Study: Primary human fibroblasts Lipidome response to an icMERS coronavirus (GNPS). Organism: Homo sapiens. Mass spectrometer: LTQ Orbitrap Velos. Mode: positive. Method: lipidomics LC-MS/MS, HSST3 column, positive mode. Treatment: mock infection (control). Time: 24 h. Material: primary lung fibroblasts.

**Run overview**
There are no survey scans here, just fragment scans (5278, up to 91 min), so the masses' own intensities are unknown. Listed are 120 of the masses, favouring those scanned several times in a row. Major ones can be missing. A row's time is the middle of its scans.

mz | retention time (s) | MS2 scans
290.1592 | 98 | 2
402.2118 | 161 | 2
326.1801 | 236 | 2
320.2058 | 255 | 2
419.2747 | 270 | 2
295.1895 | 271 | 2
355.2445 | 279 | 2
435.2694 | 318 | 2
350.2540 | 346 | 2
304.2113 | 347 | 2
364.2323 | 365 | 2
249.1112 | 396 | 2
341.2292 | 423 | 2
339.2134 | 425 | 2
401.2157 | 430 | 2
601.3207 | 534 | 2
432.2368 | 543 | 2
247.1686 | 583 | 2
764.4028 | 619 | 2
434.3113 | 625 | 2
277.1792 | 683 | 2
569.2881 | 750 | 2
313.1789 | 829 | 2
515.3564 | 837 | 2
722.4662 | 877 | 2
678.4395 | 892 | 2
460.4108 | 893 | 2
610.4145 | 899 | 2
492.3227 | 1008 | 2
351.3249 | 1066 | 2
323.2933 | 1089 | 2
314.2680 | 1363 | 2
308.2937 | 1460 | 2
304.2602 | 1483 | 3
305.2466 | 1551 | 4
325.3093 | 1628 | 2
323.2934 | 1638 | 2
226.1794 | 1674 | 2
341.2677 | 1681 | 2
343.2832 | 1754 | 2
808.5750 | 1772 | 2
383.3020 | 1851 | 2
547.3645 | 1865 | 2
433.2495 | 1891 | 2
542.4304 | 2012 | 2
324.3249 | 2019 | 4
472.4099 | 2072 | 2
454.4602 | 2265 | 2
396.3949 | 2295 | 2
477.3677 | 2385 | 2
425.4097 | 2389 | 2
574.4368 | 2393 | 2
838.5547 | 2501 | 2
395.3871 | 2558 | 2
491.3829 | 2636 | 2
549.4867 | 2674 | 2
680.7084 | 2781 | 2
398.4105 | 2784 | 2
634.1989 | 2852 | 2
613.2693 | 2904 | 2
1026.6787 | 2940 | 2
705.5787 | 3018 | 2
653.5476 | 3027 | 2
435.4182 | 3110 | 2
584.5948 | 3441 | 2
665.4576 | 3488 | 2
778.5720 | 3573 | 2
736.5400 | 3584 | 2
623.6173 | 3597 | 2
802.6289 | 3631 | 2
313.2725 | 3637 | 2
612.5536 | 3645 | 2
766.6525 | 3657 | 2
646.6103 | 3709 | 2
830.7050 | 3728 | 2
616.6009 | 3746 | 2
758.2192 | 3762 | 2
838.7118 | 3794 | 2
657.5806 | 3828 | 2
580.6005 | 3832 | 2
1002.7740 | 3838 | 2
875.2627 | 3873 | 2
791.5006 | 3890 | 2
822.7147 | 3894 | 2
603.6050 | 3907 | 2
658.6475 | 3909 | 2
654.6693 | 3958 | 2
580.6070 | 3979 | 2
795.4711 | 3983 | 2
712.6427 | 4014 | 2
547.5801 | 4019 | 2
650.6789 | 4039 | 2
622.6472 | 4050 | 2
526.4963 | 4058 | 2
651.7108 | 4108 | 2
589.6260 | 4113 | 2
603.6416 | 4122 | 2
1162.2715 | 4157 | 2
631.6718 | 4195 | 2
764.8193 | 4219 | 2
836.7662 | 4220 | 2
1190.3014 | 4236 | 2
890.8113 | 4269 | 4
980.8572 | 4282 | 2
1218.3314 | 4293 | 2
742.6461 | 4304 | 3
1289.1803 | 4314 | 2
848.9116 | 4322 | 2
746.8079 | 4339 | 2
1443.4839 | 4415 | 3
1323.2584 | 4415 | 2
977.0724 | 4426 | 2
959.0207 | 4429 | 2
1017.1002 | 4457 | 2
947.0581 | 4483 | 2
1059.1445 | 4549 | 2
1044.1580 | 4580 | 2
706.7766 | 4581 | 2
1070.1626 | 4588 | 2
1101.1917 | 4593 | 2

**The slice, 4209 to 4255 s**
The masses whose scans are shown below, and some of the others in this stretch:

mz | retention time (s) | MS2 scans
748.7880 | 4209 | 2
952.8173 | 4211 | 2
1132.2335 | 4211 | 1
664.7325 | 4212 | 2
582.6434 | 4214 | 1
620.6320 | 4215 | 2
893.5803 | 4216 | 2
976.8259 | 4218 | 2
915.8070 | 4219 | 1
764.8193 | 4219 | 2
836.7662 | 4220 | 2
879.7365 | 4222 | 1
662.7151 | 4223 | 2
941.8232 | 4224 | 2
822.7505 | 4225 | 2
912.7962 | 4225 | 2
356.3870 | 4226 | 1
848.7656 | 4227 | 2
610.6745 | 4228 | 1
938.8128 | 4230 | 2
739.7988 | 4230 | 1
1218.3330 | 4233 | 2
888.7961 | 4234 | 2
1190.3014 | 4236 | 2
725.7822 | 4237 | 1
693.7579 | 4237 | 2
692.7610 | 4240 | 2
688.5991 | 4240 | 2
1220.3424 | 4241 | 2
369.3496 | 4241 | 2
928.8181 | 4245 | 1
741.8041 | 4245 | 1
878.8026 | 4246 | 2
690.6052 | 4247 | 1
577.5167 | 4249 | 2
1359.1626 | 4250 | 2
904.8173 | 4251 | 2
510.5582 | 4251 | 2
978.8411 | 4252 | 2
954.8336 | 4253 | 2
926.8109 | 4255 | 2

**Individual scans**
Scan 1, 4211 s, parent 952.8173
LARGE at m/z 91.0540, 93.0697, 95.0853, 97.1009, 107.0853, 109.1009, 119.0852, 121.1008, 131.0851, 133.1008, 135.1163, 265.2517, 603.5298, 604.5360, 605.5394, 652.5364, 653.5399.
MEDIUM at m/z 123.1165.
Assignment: Ion formula C61H108NO6+; adduct and structure open. Likely class: Glycerolipids. The selected precursor is its M+2 isotope peak.

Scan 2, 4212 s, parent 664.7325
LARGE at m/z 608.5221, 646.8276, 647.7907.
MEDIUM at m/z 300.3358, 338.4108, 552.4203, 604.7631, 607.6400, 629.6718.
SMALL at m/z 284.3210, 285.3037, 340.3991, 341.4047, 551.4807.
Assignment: Likely inorganic or metal-containing ion.

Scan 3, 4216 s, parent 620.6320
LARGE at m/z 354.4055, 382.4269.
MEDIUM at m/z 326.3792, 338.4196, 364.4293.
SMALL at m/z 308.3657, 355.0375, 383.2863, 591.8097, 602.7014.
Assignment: Ion formula C41H82NO2+; adduct and structure open. This scan alone may not settle the call. Some main peaks are unassigned, so the spectrum may be mixed.

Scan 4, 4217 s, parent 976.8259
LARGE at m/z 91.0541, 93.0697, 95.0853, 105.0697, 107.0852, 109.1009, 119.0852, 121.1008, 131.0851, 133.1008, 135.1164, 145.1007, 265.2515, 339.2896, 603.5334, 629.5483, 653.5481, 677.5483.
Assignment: triacylglycerol; TG 60:8; C63H106O6; [M+NH4]+.

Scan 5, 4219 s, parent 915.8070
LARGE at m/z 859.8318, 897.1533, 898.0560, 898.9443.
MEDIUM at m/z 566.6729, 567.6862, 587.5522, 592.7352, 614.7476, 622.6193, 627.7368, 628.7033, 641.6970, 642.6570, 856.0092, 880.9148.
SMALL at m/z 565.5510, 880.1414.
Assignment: Tentative composition C57H107N2O6+. This ion alone may not settle the call.

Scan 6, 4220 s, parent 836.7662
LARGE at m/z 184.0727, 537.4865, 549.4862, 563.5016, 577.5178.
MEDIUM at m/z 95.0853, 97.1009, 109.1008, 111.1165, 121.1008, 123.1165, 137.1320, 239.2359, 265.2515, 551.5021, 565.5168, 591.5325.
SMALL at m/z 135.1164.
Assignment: Level 3: TG 49:1 | C52H98O6 | [M+NH4]+.

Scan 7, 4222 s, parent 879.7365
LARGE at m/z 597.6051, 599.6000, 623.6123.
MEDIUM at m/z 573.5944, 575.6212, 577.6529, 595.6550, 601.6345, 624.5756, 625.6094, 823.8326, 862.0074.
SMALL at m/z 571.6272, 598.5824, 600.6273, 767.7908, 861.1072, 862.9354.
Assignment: Tentative composition C57H99O6+. This scan alone may not settle the call.

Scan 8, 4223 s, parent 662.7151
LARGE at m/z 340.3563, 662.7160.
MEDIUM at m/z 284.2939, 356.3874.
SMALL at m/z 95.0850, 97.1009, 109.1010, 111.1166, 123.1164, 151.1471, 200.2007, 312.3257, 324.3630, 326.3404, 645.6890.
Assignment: Tentative composition C45H92NO+.

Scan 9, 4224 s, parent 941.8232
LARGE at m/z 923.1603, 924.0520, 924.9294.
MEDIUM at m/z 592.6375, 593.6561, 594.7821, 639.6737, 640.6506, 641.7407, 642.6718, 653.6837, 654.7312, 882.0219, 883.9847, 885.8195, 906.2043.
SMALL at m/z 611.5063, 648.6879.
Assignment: Tentative composition C59H109N2O6+. This ion alone may not settle the call.

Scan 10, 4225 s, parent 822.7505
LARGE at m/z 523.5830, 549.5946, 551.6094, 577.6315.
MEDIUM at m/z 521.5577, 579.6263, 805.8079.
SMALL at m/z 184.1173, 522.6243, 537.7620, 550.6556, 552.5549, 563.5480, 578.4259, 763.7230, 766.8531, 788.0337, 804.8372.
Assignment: Ion C51H100NO6+, likely [M+NH4]+ of C51H96O6; structure open. Likely class: Glycerolipids. This scan alone may not settle the call.

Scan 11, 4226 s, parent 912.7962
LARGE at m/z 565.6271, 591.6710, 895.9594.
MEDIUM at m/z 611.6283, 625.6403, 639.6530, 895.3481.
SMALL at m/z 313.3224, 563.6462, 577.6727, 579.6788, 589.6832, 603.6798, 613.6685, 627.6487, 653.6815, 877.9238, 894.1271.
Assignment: Tentative composition C58H106NO6+.

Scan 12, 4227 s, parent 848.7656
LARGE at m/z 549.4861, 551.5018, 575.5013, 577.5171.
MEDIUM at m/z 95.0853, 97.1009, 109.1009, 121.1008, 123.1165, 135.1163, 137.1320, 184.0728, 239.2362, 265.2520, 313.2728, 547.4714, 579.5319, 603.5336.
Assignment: Lipid: TG 50:2 (C53H98O6, [M+NH4]+).

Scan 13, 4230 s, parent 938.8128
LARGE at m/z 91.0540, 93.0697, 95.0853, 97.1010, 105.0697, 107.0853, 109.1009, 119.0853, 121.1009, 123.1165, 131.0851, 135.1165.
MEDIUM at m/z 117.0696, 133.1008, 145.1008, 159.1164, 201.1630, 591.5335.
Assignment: Ion C60H108NO6+, likely [M+NH4]+ of C60H104O6; structure open. Likely class: Glycerolipids.

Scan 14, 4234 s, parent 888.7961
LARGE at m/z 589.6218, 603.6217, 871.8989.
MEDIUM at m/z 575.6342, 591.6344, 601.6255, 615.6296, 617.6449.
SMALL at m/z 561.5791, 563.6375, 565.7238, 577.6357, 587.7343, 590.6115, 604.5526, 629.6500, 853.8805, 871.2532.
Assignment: Tentative composition C56H106NO6+.

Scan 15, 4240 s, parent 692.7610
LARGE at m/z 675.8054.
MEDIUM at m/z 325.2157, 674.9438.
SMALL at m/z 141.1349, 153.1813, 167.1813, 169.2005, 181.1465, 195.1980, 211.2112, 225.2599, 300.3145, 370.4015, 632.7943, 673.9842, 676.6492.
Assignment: Likely inorganic or metal-containing ion. This scan alone may not settle the call.

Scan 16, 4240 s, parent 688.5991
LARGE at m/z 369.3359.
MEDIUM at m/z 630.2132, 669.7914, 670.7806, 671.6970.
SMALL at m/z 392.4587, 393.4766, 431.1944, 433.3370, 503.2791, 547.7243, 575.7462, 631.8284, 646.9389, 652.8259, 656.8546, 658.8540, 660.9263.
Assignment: Likely inorganic or metal-containing ion.

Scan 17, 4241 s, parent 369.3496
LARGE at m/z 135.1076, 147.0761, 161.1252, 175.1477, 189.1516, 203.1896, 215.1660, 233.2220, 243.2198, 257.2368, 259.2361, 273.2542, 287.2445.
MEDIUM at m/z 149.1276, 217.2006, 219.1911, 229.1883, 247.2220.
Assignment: Ion formula C27H45+; adduct and structure open. This scan alone may not settle the call. Some main peaks are unassigned, so the spectrum may be mixed.

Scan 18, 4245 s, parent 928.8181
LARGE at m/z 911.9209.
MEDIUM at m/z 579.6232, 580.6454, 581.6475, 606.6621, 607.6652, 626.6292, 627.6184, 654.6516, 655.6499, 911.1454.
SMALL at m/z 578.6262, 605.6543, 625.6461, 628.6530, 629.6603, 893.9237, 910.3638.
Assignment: Ion formula C59H108NO6+; adduct and structure open. The selected precursor is its M+2 isotope peak.

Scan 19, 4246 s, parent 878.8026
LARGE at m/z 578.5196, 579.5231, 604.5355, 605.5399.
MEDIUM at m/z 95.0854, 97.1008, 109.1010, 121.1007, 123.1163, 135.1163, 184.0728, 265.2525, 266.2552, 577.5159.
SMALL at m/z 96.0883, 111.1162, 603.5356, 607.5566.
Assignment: Low-mass fragments fit 135.1163 C10H15+, 121.1007 C9H13+, 109.1010 C8H13+, 97.1008 C7H13+, 95.0854 C7H11+. No formula scored well. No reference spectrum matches.

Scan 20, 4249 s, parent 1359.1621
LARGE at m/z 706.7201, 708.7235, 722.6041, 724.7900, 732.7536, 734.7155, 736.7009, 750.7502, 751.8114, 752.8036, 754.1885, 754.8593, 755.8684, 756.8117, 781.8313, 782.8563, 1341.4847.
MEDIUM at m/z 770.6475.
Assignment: Tentative composition C94H152NO4+. This ion alone may not settle the call. Some main peaks are unassigned, so the spectrum may be mixed.

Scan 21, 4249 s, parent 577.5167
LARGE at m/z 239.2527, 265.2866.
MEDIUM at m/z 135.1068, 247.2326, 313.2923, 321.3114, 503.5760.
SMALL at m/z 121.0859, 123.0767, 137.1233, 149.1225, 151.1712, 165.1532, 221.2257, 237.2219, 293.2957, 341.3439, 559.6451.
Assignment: Tentative composition C37H69O4+.

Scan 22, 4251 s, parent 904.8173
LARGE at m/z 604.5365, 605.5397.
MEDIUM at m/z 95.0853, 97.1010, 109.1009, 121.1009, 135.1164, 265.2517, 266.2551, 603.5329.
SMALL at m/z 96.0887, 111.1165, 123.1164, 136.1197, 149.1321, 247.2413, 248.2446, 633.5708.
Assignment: Tentative composition C57H108NO6+. The selected precursor is its M+2 isotope peak.

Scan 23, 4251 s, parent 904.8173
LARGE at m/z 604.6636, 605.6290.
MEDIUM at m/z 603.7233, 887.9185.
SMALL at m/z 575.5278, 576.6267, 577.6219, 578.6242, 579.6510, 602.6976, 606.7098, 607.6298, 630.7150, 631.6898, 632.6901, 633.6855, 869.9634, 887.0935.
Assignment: Tentative composition C57H108NO6+. The selected precursor is its M+2 isotope peak.

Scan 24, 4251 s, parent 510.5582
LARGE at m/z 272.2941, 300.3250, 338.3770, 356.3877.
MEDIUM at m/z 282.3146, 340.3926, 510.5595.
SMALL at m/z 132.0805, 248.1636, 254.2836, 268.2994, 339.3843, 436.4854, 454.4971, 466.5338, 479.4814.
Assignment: Ion C34H72NO+, likely [M]+ of C34H72NO; structure open.
Structure candidates for C34H72NO [M]+, most likely first: CCCCCCCCCCCCCCCCC[N+](CCO)(CCCC)CCCCCCCCCCC (in silico) 0.14; none of these 0.86

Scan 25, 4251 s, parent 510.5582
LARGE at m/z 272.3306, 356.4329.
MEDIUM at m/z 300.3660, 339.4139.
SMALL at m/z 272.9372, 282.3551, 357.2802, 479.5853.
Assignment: Ion formula C34H72NO+; adduct and structure open. This scan alone may not settle the call. Some main peaks are unassigned, so the spectrum may be mixed.

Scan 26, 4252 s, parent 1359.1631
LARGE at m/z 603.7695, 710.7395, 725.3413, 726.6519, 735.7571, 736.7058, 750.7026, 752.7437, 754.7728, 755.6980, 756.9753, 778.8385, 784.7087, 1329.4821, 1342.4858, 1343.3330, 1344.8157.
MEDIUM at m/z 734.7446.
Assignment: Tentative composition C94H152NO4+. This ion alone may not settle the call. Some main peaks are unassigned, so the spectrum may be mixed.

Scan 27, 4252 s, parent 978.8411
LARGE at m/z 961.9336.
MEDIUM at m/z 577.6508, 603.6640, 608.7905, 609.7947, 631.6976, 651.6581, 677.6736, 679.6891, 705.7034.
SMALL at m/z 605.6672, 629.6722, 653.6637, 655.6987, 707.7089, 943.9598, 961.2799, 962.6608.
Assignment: Tentative composition C63H112NO6+. This scan alone may not settle the call.

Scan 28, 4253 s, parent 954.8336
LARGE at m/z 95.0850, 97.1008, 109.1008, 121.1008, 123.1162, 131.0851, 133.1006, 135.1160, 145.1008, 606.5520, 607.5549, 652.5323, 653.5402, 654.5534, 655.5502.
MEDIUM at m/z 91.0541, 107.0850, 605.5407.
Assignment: Tentative composition C61H110NO6+. Likely class: Glycerolipids. The selected precursor is its M+2 isotope peak.

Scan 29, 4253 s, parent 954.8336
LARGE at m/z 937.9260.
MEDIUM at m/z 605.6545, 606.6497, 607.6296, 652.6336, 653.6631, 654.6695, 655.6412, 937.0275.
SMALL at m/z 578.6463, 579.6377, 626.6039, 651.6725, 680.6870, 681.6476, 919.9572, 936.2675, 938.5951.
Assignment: Tentative composition C61H110NO6+. The selected precursor is its M+2 isotope peak.

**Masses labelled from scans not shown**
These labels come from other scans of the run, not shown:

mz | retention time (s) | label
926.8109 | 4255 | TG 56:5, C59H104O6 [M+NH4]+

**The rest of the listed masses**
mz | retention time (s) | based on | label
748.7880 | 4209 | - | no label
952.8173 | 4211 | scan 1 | perhaps an isotope peak of C61H108NO6+
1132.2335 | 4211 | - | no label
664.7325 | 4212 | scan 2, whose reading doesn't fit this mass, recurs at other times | no label (perhaps background, or a peak's tail)
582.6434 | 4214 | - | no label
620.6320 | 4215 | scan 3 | probably C41H82NO2+ (the spectrum may be mixed)
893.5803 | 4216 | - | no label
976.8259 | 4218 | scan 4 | TG 60:8, C63H106O6 [M+NH4]+
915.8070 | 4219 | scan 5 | tentatively C57H107N2O6+
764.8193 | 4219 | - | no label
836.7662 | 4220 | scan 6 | TG 49:1, C52H98O6 [M+NH4]+
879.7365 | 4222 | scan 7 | tentatively C57H99O6+
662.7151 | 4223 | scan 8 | tentatively C45H92NO+
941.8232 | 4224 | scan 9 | tentatively C59H109N2O6+
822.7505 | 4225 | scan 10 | probably C51H96O6 [M+NH4]+
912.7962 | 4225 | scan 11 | tentatively C58H106NO6+
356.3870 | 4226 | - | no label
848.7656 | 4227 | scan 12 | TG 50:2, C53H98O6 [M+NH4]+
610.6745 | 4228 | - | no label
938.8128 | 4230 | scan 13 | probably C60H104O6 [M+NH4]+
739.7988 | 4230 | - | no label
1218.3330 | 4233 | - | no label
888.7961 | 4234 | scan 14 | tentatively C56H106NO6+
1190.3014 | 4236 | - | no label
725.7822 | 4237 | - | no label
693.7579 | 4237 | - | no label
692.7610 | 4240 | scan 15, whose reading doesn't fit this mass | no label
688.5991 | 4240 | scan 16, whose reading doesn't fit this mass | no label
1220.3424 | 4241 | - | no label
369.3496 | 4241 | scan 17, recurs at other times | probably C27H45+ (the spectrum may be mixed) (perhaps background, or a peak's tail)
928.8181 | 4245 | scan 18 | perhaps an isotope peak of C59H108NO6+
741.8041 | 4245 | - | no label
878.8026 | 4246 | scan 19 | no label
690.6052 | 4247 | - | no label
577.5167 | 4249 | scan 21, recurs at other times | tentatively C37H69O4+ (perhaps background, or a peak's tail)
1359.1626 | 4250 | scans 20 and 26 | tentatively C94H152NO4+ (the spectrum may be mixed)
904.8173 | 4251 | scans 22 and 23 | perhaps an isotope peak of C57H108NO6+
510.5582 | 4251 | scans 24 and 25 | probably C34H72NO [M]+
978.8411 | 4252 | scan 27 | tentatively C63H112NO6+
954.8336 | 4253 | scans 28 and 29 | perhaps an isotope peak of C61H110NO6+